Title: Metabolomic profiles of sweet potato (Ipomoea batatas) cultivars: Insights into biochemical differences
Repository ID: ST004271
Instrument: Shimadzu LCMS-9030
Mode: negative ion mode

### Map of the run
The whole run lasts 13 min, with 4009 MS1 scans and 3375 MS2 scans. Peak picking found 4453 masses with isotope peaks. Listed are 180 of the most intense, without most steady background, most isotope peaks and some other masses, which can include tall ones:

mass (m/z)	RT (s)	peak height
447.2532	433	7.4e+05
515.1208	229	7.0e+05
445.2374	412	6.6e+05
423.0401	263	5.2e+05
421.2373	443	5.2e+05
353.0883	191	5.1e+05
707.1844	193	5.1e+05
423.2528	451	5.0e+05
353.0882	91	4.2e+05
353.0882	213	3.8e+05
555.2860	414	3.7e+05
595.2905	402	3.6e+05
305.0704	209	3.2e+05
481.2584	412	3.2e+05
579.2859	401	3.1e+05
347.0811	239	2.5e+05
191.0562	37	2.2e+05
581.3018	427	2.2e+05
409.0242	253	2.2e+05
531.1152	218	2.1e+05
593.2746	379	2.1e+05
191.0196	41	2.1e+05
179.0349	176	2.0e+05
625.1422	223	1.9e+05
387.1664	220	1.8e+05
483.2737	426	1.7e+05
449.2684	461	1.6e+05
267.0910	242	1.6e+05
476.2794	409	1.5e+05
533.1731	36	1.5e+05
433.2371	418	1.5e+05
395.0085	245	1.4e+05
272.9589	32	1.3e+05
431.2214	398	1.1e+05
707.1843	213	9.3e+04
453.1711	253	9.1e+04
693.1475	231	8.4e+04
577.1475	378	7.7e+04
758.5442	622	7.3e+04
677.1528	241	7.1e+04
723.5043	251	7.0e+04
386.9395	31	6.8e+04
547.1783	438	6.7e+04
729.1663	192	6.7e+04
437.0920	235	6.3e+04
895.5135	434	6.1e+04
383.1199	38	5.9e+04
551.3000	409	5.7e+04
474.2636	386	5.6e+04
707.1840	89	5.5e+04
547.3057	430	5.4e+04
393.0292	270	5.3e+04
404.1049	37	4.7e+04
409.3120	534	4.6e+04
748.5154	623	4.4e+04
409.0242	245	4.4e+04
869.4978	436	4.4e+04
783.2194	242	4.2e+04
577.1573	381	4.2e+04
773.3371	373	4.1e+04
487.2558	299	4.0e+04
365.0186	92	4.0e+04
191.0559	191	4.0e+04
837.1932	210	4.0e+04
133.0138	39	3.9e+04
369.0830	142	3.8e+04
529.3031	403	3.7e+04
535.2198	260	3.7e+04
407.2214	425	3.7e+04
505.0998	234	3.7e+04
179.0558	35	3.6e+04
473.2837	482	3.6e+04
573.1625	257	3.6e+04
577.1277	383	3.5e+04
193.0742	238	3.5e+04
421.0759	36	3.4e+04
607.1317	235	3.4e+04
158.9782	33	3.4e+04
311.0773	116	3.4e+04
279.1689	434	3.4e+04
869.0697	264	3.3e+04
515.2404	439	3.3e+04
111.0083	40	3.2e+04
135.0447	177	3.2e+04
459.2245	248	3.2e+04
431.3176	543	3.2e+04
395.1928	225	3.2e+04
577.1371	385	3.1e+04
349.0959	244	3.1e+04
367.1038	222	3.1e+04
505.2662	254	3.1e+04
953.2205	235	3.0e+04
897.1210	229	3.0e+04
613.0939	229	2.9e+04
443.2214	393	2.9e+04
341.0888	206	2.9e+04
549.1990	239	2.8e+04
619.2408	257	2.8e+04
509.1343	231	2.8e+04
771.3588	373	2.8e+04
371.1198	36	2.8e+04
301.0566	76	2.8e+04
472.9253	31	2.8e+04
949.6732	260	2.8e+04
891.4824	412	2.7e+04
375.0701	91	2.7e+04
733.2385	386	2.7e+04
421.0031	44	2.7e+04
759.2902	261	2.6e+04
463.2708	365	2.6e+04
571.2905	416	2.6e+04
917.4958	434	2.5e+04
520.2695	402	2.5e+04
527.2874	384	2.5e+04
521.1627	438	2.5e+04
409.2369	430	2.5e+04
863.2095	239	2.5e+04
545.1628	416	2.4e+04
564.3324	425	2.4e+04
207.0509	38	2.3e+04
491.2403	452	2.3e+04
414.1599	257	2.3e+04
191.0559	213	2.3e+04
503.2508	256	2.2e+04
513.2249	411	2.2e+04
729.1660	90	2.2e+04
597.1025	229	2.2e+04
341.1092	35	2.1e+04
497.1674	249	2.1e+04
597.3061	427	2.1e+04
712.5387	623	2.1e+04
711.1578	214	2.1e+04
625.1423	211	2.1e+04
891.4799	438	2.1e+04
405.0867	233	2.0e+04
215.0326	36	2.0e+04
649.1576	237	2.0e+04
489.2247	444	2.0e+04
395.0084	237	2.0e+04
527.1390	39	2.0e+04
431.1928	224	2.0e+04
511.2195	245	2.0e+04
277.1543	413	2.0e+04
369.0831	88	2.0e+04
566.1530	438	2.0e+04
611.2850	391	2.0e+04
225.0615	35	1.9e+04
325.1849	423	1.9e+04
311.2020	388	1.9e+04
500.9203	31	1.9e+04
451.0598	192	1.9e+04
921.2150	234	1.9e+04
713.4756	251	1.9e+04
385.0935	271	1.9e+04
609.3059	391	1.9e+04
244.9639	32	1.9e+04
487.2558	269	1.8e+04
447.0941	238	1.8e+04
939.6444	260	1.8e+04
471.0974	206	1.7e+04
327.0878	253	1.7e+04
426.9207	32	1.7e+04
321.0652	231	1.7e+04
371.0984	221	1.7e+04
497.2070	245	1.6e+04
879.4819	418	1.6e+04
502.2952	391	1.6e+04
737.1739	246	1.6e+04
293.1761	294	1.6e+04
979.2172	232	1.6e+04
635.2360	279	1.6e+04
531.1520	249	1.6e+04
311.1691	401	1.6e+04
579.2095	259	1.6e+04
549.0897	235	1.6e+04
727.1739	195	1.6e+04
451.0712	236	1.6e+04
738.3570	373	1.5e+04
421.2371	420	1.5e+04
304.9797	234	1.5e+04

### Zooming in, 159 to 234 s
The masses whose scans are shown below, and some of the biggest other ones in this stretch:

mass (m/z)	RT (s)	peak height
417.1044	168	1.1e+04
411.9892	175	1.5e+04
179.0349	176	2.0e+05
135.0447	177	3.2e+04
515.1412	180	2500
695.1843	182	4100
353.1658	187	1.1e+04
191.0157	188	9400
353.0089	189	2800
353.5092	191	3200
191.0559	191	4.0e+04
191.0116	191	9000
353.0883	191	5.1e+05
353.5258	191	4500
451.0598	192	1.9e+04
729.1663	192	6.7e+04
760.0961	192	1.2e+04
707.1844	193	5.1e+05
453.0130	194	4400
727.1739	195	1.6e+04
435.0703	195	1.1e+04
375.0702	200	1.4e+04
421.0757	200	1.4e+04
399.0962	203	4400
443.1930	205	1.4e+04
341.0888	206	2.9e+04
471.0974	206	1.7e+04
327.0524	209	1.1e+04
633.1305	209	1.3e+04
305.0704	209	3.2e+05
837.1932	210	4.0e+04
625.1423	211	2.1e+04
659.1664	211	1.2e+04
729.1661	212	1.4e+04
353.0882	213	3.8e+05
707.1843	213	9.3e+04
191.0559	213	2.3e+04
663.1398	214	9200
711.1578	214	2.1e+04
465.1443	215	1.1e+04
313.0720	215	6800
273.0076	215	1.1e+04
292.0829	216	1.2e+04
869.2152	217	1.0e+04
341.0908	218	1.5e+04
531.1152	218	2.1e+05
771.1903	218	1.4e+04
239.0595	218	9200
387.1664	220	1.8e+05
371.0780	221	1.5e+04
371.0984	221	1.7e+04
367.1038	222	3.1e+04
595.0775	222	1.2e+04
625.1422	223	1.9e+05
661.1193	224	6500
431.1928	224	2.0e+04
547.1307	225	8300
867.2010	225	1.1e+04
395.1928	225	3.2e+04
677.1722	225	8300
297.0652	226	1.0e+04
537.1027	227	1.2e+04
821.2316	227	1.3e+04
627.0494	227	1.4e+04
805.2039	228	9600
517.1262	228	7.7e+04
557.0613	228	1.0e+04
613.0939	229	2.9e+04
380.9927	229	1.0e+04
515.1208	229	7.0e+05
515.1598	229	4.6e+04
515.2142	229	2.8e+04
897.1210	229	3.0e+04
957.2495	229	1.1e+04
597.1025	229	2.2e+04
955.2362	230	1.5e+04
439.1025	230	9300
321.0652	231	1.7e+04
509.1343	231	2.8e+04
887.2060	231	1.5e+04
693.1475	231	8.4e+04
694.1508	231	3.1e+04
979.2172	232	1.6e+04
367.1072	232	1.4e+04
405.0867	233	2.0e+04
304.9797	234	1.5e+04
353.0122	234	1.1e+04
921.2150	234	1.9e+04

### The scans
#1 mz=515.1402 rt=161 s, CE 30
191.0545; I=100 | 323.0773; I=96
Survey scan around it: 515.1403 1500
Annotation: Tentative composition C22H27O14-.

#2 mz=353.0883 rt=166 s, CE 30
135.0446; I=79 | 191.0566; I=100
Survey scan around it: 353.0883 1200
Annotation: Likely Chlorogenic Acid, O=C(C=Cc1ccc(O)c(O)c1)OC1CC(O)(C(=O)O)CC(O)C1O (C16H18O9, [M-H]-). Likely class: Cinnamic acids and derivatives.
Structure candidates for C16H18O9 [M-H]-, most likely first:
  Chlorogenic Acid, O=C(C=Cc1ccc(O)c(O)c1)OC1CC(O)(C(=O)O)CC(O)C1O: 0.84
  Cryptochlorogenic acid, O=C(C=Cc1ccc(O)c(O)c1)OC1C(O)CC(O)(C(=O)O)CC1O: 0.04
  none of these: 0.12
Peak assignments:
  135.0446 C8H7O2- from *C=Cc1ccc(O)c(O)c1
  191.0566 C7H11O6- quinate

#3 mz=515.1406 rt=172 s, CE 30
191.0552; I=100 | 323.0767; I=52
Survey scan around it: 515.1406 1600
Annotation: Tentative composition C22H27O14-.
Peak assignments:
  191.0552 C7H11O6-
  323.0767 C15H15O8- (C7H12O6 lost)

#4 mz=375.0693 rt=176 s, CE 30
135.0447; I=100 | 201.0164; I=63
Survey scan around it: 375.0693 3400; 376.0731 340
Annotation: Likely Chlorogenic Acid, O=C(C=Cc1ccc(O)c(O)c1)OC1CC(O)(C(=O)O)CC(O)C1O or a close isomer (C16H18O9, [M+Na-2H]-). Another ion of the same compound would help confirm this.
Peak assignments:
  135.0447 C8H7O2-
  201.0164 C9H6NaO4- (C7H10O5 lost)

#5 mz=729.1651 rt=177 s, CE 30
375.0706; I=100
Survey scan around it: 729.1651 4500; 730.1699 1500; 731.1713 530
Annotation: Elutes with scan 2, and the two masses fit one molecule, C16H18O9, as [M-H]- there and [2M+Na-2H]- here. The ion is then C32H34NaO18-.

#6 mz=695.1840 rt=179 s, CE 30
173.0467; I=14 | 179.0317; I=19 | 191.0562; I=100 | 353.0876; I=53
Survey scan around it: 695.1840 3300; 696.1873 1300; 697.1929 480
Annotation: C31H35O18-; most likely C31H36O18 as [M-H]-. No structure assigned.
Peak assignments:
  191.0562 C7H11O6-
  353.0876 C16H17O9-

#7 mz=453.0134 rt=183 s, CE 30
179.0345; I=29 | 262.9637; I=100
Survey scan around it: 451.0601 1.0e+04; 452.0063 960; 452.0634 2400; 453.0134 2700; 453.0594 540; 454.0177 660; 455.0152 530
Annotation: Likely inorganic or metal-containing ion. This scan alone may not settle the call.

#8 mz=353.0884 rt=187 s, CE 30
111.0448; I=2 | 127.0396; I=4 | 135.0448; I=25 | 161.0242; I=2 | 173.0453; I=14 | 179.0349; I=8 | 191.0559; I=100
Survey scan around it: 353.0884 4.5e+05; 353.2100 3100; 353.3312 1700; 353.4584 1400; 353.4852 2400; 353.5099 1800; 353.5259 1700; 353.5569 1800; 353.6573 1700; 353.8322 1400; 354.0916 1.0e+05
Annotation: Neutral formula C16H18O9 ([M-H]-); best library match Chlorogenic Acid, SMILES O=C(C=Cc1ccc(O)c(O)c1)OC1CC(O)(C(=O)O)CC(O)C1O. Stereochemistry is not determined. Compound class: Organic oxygen compounds > Organooxygen compounds.
Peak assignments:
  111.0448 C6H7O2-
  127.0396 C6H7O3-
  135.0448 C8H7O2- from *C=Cc1ccc(O)c(O)c1
  161.0242 C9H5O3- from *C(=O)C=Cc1ccc(O)c(O)c1
  173.0453 C7H9O5- from *C1CC(O)(C(=O)O)CC(O)C1O
  191.0559 C7H11O6- quinate

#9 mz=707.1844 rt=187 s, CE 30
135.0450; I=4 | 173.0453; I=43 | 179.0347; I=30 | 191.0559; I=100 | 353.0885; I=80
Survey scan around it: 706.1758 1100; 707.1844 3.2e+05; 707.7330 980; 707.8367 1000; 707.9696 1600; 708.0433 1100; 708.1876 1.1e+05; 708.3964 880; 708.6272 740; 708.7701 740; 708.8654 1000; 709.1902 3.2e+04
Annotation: This mass peaks at the same time as that of scan 2, and the two masses fit one molecule, C16H18O9, as [M-H]- there and [2M-H]- here. That would make the ion C32H35O18-.
Peak assignments:
  173.0453 C7H9O5-
  179.0347 C9H7O4-
  191.0559 C7H11O6-
  353.0885 C16H17O9-

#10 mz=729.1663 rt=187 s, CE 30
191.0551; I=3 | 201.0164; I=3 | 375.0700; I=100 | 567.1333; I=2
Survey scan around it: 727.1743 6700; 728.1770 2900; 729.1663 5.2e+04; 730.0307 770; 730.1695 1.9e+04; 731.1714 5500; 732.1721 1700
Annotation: This mass peaks at the same time as that of scan 2, and the two masses fit one molecule, C16H18O9, as [M-H]- there and [2M+Na-2H]- here. The ion is then C32H34NaO18-.
Peak assignments:
  375.0700 C16H16NaO9-

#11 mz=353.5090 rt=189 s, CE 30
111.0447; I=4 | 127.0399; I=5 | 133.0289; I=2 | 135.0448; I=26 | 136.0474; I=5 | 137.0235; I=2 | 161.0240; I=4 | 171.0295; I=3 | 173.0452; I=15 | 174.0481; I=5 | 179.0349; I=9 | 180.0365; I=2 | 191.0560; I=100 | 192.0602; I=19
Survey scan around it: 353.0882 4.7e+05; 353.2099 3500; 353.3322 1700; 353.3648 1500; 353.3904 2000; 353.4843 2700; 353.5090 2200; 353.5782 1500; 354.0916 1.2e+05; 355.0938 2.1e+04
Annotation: Fragments with one fitting formula: 127.0399 C6H7O3-. The spectrum may be mixed.

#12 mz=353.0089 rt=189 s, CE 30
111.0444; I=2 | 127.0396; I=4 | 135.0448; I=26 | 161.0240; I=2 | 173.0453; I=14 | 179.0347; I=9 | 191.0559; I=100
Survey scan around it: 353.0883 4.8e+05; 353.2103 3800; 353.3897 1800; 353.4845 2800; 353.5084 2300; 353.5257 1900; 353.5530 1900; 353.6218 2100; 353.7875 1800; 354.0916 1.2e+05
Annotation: Likely multiply charged ion. Another ion of the same compound would help confirm this. The spectrum may be mixed.

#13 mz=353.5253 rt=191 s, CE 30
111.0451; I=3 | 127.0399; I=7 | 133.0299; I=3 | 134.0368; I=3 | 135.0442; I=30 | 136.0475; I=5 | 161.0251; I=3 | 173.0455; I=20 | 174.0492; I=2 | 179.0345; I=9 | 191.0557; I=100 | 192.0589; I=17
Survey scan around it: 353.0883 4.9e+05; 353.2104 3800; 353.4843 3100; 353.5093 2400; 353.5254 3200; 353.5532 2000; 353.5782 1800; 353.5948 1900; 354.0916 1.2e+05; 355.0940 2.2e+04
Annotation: Fragments with one fitting formula: 127.0399 C6H7O3-. The spectrum may be mixed.

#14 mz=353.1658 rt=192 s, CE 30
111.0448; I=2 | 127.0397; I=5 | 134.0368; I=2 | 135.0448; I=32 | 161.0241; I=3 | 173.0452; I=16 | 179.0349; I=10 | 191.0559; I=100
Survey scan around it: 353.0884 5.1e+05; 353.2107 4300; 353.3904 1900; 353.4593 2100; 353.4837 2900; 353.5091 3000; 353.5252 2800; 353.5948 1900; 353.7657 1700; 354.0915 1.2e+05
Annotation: Candidate ion formulas, none certain: C15H29O7S- 0.32. The spectrum may be mixed.

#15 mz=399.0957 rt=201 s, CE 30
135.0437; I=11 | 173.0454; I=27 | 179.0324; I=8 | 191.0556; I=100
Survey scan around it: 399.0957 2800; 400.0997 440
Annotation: Composition C17H19O11-; not identified further. Likely class: Cinnamic acids and derivatives. Another ion of the same compound would help confirm this.
Peak assignments:
  173.0454 C7H9O5-
  191.0556 C7H11O6-

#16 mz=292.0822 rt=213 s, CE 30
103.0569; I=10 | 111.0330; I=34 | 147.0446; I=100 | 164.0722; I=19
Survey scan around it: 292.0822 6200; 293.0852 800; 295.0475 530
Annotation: C14H14NO6-; most likely C14H15NO6 as [M-H]-. No structure assigned. Likely class: Carboxylic acids and derivatives.
Peak assignments:
  111.0330 C5H5NO2-•
  147.0446 C9H7O2- (C5H7NO4 lost)
  164.0722 C9H10NO2- (C5H4O4 lost)

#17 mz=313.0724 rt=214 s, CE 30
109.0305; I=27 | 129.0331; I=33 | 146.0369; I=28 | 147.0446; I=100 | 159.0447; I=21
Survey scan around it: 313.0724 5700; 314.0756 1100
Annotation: Composition C17H13O6-; not identified further.
Peak assignments:
  146.0369 C9H6O2-•
  147.0446 C9H7O2- (C8H6O4 lost)
  159.0447 C10H7O2- (C7H6O4 lost)

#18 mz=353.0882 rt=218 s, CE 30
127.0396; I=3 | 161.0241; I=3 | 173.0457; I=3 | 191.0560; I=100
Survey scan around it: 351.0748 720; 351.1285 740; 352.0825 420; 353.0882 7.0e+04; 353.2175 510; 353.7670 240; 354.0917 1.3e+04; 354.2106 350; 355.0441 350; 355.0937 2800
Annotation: Composition C16H17O9-; not identified further. Likely class: Organooxygen compounds. May be an in-source fragment.
Peak assignments:
  191.0560 C7H11O6- (C9H6O3 lost)

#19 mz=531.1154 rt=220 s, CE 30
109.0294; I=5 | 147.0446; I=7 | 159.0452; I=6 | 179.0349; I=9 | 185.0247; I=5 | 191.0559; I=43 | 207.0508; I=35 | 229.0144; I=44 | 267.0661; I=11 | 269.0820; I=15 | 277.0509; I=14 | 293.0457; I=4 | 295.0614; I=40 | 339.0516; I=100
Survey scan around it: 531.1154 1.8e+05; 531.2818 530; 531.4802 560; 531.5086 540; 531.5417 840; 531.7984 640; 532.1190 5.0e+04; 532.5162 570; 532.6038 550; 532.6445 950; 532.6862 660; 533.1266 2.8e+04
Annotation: C25H23O13-; most likely C25H24O13 as [M-H]-. No structure assigned.
Structure candidates for C25H24O13 [M-H]-, most likely first:
  O=C(O)CC1OCC(O)C(O)C1OC(=O)C1=Cc2cc(O)c(O)cc2C(c2ccc(O)c(O)c2)C1C(=O)O: 0.33
  none of these: 0.67
Peak assignments:
  109.0294 C6H5O2-
  147.0446 C9H7O2-
  159.0452 C10H7O2-
  179.0349 C9H7O4-
  191.0559 C7H11O6-
  207.0508 C7H11O7-
  267.0661 C16H11O4-
  269.0820 C16H13O4-
  277.0509 C17H9O4-
  293.0457 C17H9O5-
  295.0614 C17H11O5-
  339.0516 C18H11O7- (C7H12O6 lost)

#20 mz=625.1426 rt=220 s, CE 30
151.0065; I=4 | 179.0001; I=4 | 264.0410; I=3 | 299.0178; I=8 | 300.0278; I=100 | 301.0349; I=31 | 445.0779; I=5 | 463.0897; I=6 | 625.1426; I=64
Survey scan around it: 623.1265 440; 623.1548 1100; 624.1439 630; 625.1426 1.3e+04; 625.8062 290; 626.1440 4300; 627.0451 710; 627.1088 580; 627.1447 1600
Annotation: Likely Quercetin 3-O-sophoroside, O=c1c(OC2OC(CO)C(O)C(O)C2OC2OC(CO)C(O)C(O)C2O)c(-c2ccc(O)c(O)c2)oc2cc(O)cc(O)c12 or a close isomer (C27H30O17, [M-H]-). Likely class: Flavonoids.
Structure candidates for C27H30O17 [M-H]-, most likely first:
  Quercetin 3-O-sophoroside, O=c1c(OC2OC(CO)C(O)C(O)C2OC2OC(CO)C(O)C(O)C2O)c(-c2ccc(O)c(O)c2)oc2cc(O)cc(O)c12: 0.11
  none of these: 0.89
Peak assignments:
  300.0278 C15H8O7-•
  301.0349 C15H9O7-
  445.0779 C21H17O11- (C6H12O6 lost)
  625.1426 C27H29O17- (precursor)

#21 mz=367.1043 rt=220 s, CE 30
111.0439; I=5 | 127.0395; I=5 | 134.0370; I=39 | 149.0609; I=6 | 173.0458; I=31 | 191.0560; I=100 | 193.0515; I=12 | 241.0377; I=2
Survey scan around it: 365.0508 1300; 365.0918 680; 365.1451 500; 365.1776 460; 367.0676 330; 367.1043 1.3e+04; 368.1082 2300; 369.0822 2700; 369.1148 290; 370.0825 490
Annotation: Formula C17H20O9, ion [M-H]-. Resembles 3-O-Feruloylquinic acid (COc1cc(C=CC(=O)OC2CC(O)(C(=O)O)CC(O)C2O)ccc1O) but not peak for peak; possibly an isomer. Ambiguous: 4-Feruloylquinic acid (COc1cc(C=CC(=O)OC2C(O)CC(O)(C(=O)O)CC2O)ccc1O) fits too. Compound class: Organooxygen compounds.
Peak assignments:
  127.0395 C6H7O3-
  134.0370 C8H6O2-•
  149.0609 C9H9O2-
  173.0458 C7H9O5- (C10H10O4 lost)
  191.0560 C7H11O6- (C10H8O3 lost)

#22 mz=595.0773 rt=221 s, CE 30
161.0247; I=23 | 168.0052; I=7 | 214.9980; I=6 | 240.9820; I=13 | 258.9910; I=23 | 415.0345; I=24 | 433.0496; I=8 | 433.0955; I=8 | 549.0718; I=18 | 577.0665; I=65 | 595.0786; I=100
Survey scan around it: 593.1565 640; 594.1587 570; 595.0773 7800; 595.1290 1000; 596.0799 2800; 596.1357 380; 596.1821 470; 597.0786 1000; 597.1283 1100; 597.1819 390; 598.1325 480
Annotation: Composition C25H23O15S-; not identified further. Likely class: Organooxygen compounds.
Peak assignments:
  161.0247 C9H5O3-
  168.0052 C7H4O5-•
  258.9910 C9H7O7S-
  415.0345 C16H15O11S- (C9H8O4 lost)
  433.0955 C21H21O8S- (C4H2O7 lost)
  549.0718 C24H21O13S- (CH2O2 lost)
  577.0665 C25H21O14S- (H2O lost)
  595.0786 C25H23O15S- (precursor)

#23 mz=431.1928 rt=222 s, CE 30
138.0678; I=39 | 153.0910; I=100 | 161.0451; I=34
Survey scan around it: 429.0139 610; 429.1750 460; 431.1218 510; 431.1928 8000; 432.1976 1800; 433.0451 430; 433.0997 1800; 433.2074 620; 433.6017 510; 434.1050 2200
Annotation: Tentative composition C20H31O10-.
Peak assignments:
  138.0678 C8H10O2-•
  153.0910 C9H13O2-
  161.0451 C6H9O5-

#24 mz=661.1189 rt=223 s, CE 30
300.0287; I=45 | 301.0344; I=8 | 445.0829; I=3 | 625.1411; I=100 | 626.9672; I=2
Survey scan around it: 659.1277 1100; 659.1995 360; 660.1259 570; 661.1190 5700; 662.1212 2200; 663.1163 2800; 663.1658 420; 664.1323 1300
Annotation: Appears at about the same time as scan 20, and together they fit one molecule, C27H30O17, as [M-H]- there and [M+Cl]- here. Likely Quercetin 3-O-sophoroside, O=c1c(OC2OC(CO)C(O)C(O)C2OC2OC(CO)C(O)C(O)C2O)c(-c2ccc(O)c(O)c2)oc2cc(O)cc(O)c12 or a close isomer (C27H30O17, [M+Cl]-). Likely class: Flavonoids.
Structure candidates for C27H30O17 [M+Cl]-, most likely first:
  Quercetin 3-O-sophoroside, O=c1c(OC2OC(CO)C(O)C(O)C2OC2OC(CO)C(O)C(O)C2O)c(-c2ccc(O)c(O)c2)oc2cc(O)cc(O)c12: 0.20
  none of these: 0.80
Peak assignments:
  625.1411 C27H29O17- (HCl lost)

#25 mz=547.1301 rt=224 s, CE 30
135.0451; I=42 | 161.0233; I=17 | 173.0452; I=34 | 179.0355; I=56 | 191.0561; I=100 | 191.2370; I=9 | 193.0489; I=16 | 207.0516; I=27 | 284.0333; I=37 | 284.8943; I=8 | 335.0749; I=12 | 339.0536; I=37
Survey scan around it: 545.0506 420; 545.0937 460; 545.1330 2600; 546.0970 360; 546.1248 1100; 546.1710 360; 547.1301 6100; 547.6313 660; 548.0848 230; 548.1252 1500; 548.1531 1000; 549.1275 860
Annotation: Candidate ion formulas, none certain: C27H23N4O7S- 0.19.

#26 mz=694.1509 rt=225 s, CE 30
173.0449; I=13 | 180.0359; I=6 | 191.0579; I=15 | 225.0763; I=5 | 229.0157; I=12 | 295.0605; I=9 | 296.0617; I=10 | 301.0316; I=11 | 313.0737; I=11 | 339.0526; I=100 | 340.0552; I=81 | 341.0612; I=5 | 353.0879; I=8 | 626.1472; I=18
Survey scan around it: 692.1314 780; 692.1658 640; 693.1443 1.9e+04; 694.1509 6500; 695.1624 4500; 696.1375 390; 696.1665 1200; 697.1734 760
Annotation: Composition C34H29O16-; not identified further. What was isolated is the M+1 isotope of that ion.

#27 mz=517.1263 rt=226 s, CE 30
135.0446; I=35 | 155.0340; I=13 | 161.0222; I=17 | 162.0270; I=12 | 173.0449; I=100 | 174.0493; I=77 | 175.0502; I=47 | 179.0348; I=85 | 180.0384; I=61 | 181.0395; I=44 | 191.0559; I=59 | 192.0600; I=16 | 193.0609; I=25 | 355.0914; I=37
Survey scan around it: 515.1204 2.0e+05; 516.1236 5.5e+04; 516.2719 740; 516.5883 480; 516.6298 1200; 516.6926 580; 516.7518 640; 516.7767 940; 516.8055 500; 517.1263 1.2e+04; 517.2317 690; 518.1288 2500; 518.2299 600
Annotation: Composition C25H23O12-; not identified further. What was isolated is the M+2 isotope of that ion.

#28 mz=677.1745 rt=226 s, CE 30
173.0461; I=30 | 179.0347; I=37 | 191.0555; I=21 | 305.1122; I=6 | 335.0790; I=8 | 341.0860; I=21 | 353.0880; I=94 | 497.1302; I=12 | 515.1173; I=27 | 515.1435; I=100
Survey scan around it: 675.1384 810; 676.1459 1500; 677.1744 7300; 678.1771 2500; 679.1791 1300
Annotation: C31H33O17-; most likely C31H34O17 as [M-H]-. No structure assigned. Likely class: Organooxygen compounds.
Structure candidates for C31H34O17 [M-H]-, most likely first:
  O=C(C=Cc1ccc(O)c(O)c1)OC1CC(O)(C(=O)O)CC(O)C1OC(=O)C=Cc1ccc(OC2OC(CO)C(O)C(O)C2O)c(O)c1: 0.16
  O=C(C=Cc1ccc(OC2OC(CO)C(O)C(O)C2O)c(O)c1)OC1CC(OC(=O)C=Cc2ccc(O)c(O)c2)(C(=O)O)CC(O)C1O: 0.04
  none of these: 0.80
Peak assignments:
  173.0461 C7H9O5-
  179.0347 C9H7O4-
  191.0555 C7H11O6-
  353.0880 C16H17O9-
  497.1302 C22H25O13- (C9H8O4 lost)
  515.1173 C25H23O12- (C6H10O5 lost)

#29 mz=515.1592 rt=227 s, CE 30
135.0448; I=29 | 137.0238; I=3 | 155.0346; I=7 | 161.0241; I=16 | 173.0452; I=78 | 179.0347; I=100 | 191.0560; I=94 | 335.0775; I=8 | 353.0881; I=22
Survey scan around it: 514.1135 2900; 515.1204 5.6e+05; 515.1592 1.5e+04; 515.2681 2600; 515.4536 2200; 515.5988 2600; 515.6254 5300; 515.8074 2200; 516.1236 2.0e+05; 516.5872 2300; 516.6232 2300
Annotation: C26H27O11-; most likely C26H28O11 as [M-H]-. No structure assigned. The spectrum may be mixed.
Peak assignments:
  135.0448 C8H7O2-
  155.0346 C7H7O4-
  161.0241 C9H5O3-
  173.0452 C7H9O5-
  179.0347 C9H7O4-
  191.0560 C7H11O6-
  335.0775 C16H15O8- (C10H12O3 lost)
  353.0881 C16H17O9- (C10H10O2 lost)

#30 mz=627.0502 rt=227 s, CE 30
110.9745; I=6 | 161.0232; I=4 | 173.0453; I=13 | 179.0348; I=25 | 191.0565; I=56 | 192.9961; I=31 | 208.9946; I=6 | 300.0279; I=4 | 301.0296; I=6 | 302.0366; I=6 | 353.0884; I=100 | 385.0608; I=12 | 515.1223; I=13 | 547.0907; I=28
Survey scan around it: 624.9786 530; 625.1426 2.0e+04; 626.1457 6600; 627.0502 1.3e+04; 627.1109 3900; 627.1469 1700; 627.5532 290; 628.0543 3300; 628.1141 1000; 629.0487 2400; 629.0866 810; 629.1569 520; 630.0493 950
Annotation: C25H23O15S2-; most likely C25H24O15S2 as [M-H]-. No structure assigned.

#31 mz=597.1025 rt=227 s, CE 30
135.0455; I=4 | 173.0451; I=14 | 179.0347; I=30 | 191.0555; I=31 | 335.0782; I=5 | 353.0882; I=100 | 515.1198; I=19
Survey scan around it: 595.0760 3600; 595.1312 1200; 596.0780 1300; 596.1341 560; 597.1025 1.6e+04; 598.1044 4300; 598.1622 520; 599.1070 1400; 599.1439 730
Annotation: Candidate ion formulas, none certain: C28H25N2O9S2- 0.53. Assuming C28H25N2O9S2-: assigned ions: 335.0782 C17H19O3S2-, 191.0555 C7H11O6-, 179.0347 C9H7O4-, 173.0451 C7H9O5-, 135.0455 C8H7O2-.

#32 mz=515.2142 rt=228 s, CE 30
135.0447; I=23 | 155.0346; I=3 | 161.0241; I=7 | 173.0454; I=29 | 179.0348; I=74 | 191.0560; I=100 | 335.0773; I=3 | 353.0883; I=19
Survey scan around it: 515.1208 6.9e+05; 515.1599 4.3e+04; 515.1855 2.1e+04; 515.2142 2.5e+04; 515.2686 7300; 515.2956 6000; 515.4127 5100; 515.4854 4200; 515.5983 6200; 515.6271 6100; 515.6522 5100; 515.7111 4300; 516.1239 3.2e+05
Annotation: Candidate ion formulas, none certain: C24H35O12- 0.94. The first would be C24H36O12 as [M-H]-. Assuming C24H35O12-: assigned product ions: 353.0883 C16H17O9-, 191.0560 C7H11O6-, 179.0348 C9H7O4-, 173.0454 C7H9O5-, 161.0241 C9H5O3-, 135.0447 C8H7O2-. The spectrum may be mixed.

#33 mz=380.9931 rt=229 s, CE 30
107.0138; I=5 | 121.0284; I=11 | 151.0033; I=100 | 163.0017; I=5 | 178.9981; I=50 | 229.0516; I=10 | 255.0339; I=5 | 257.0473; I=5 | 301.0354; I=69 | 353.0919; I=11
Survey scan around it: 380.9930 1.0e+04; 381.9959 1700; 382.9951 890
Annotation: Tentatively quercetin 3'-sulfate, O=c1c(O)c(-c2ccc(O)c(OS(=O)(=O)O)c2)oc2cc(O)cc(O)c12 or a related isomer (C15H10O10S, [M-H]-). Likely class: Flavonoids.
Peak assignments:
  121.0284 C7H5O2-
  301.0354 C15H9O7- (SO3 lost)

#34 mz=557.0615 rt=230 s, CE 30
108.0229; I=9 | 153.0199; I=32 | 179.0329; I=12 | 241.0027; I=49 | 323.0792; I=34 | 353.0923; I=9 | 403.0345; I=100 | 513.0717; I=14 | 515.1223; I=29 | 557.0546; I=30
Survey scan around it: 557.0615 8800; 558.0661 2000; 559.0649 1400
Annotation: C22H21O15S-; most likely C22H22O15S as [M-H]-. No structure assigned.
Structure candidates for C22H22O15S [M-H]-, most likely first:
  O=C(C=Cc1ccc(O)c(O)c1)OCC1OC(Oc2ccc(C(=O)O)cc2O)C(O)C(OS(=O)(=O)O)C1O (in silico): 0.10
  none of these: 0.90
Peak assignments:
  153.0199 C7H5O4-
  241.0027 C6H9O8S-
  403.0345 C15H15O11S- (C7H6O4 lost)
  513.0717 C21H21O13S- (CO2 lost)
  557.0546 C22H21O15S- (precursor)

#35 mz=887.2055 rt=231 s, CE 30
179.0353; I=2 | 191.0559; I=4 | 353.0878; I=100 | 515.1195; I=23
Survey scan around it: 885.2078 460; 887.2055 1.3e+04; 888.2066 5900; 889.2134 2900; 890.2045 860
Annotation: Tentative composition C44H39O20-.
Peak assignments:
  191.0559 C7H11O6-
  353.0878 C16H17O9-
  515.1195 C25H23O12-

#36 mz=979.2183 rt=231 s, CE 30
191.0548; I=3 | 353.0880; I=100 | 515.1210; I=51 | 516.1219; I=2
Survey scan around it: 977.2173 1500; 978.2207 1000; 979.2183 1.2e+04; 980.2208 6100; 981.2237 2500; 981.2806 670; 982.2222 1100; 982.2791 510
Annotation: Tentative composition C46H43O24-.
Peak assignments:
  353.0880 C16H17O9-

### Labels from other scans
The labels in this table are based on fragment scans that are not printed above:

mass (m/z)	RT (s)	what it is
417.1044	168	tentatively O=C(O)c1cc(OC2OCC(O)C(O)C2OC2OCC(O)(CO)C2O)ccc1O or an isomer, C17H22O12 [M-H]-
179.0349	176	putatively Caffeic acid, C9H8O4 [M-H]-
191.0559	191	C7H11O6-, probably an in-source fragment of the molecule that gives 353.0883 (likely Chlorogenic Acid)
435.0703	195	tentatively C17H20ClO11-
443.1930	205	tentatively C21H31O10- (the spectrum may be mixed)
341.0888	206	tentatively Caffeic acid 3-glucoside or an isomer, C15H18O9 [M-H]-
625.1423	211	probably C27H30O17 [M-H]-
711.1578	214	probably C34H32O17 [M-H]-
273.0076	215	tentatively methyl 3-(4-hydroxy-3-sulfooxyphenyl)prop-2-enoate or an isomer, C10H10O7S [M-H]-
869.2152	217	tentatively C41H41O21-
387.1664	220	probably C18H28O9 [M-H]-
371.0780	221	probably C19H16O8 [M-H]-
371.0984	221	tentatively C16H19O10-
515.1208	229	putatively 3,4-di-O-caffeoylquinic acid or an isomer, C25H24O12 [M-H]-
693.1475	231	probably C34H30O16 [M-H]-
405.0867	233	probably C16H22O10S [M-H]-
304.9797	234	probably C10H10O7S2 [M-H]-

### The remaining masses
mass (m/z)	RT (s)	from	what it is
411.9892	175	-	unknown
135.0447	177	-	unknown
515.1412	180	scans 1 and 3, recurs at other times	tentatively C22H27O14- (perhaps background, or a peak's tail)
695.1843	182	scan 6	probably C31H36O18 [M-H]-
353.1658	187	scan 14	unknown
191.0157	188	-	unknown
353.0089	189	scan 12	probably a multiply charged ion
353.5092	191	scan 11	unknown
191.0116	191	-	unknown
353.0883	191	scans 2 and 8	likely Chlorogenic Acid, C16H18O9 [M-H]-
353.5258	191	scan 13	unknown
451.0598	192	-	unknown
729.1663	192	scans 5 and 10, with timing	probably [2M+Na-2H]- of the molecule that gives 353.0883 (likely Chlorogenic Acid)
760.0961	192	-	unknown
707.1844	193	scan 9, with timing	probably [2M-H]- of the molecule that gives 353.0883 (likely Chlorogenic Acid)
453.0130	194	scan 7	probably an inorganic or metal-containing ion
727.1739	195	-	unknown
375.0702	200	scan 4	likely Chlorogenic Acid or an isomer, C16H18O9 [M+Na-2H]-
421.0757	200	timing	probably [M-H+HCOONa]- of the molecule that gives 375.0702 (likely Chlorogenic Acid or an isomer)
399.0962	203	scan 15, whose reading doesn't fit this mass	unknown
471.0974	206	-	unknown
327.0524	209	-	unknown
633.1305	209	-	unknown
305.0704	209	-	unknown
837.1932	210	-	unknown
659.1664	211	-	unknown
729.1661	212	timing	probably [2M+Na-2H]- of the molecule that gives 353.0882 (C16H18O9)
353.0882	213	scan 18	C16H17O9-, which with 707.1843, 729.1661 and 191.0559 fits [M-H]- of C16H18O9
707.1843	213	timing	probably [2M-H]- of the molecule that gives 353.0882 (C16H18O9)
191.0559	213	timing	probably an in-source fragment of the molecule that gives 353.0882 (C16H18O9)
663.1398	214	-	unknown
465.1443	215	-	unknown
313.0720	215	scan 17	C17H13O6-
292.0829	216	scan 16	probably C14H15NO6 [M-H]-
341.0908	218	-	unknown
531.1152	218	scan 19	probably C25H24O13 [M-H]-
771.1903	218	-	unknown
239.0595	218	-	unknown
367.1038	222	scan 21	tentatively 3-O-Feruloylquinic acid or an isomer, C17H20O9 [M-H]-
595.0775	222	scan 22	C25H23O15S-
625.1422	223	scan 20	likely Quercetin 3-O-sophoroside or an isomer, C27H30O17 [M-H]-
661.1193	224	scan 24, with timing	probably [M+Cl]- of the molecule that gives 625.1422 (likely Quercetin 3-O-sophoroside or an isomer)
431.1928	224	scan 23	tentatively C20H31O10-
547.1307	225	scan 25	unknown
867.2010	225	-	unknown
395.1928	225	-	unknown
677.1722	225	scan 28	probably C31H34O17 [M-H]-
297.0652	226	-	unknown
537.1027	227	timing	probably [M+Na-2H]- of the molecule that gives 515.1208 (putatively 3,4-di-O-caffeoylquinic acid or an isomer)
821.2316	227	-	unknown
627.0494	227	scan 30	probably C25H24O15S2 [M-H]-
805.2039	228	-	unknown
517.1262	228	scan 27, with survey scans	probably an isotope peak of 515.1208
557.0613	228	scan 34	probably C22H22O15S [M-H]-
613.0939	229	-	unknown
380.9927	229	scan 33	tentatively quercetin 3'-sulfate or an isomer, C15H10O10S [M-H]-
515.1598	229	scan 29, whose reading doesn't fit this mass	unknown
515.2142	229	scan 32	unknown
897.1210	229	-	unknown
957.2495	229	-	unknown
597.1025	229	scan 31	unknown
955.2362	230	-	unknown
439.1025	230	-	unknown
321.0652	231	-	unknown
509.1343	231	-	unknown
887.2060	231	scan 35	tentatively C44H39O20-
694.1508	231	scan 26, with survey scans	probably an isotope peak of 693.1475
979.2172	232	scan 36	tentatively C46H43O24-
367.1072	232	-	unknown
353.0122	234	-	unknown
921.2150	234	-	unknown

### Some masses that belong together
- At 191 s, 4 masses probably come from one molecule, likely Chlorogenic Acid (C16H18O9): 353.0883 [M-H]-, 707.1844 [2M-H]-, 729.1663 [2M+Na-2H]- and 191.0559 fragment.
- At 200 s, 2 masses probably come from one molecule, likely Chlorogenic Acid or an isomer (C16H18O9): 375.0702 [M+Na-2H]- and 421.0757 [M-H+HCOONa]-.
- At 213 s, 4 masses probably come from one molecule, C16H18O9: 353.0882 [M-H]-, 707.1843 [2M-H]-, 729.1661 [2M+Na-2H]- and 191.0559 fragment.
- At 223 s, 2 masses probably come from one molecule, likely Quercetin 3-O-sophoroside or an isomer (C27H30O17): 625.1422 [M-H]- and 661.1193 [M+Cl]-.
- At 229 s, 2 masses probably come from one molecule, putatively 3,4-di-O-caffeoylquinic acid or an isomer (C25H24O12): 515.1208 [M-H]- and 537.1027 [M+Na-2H]-.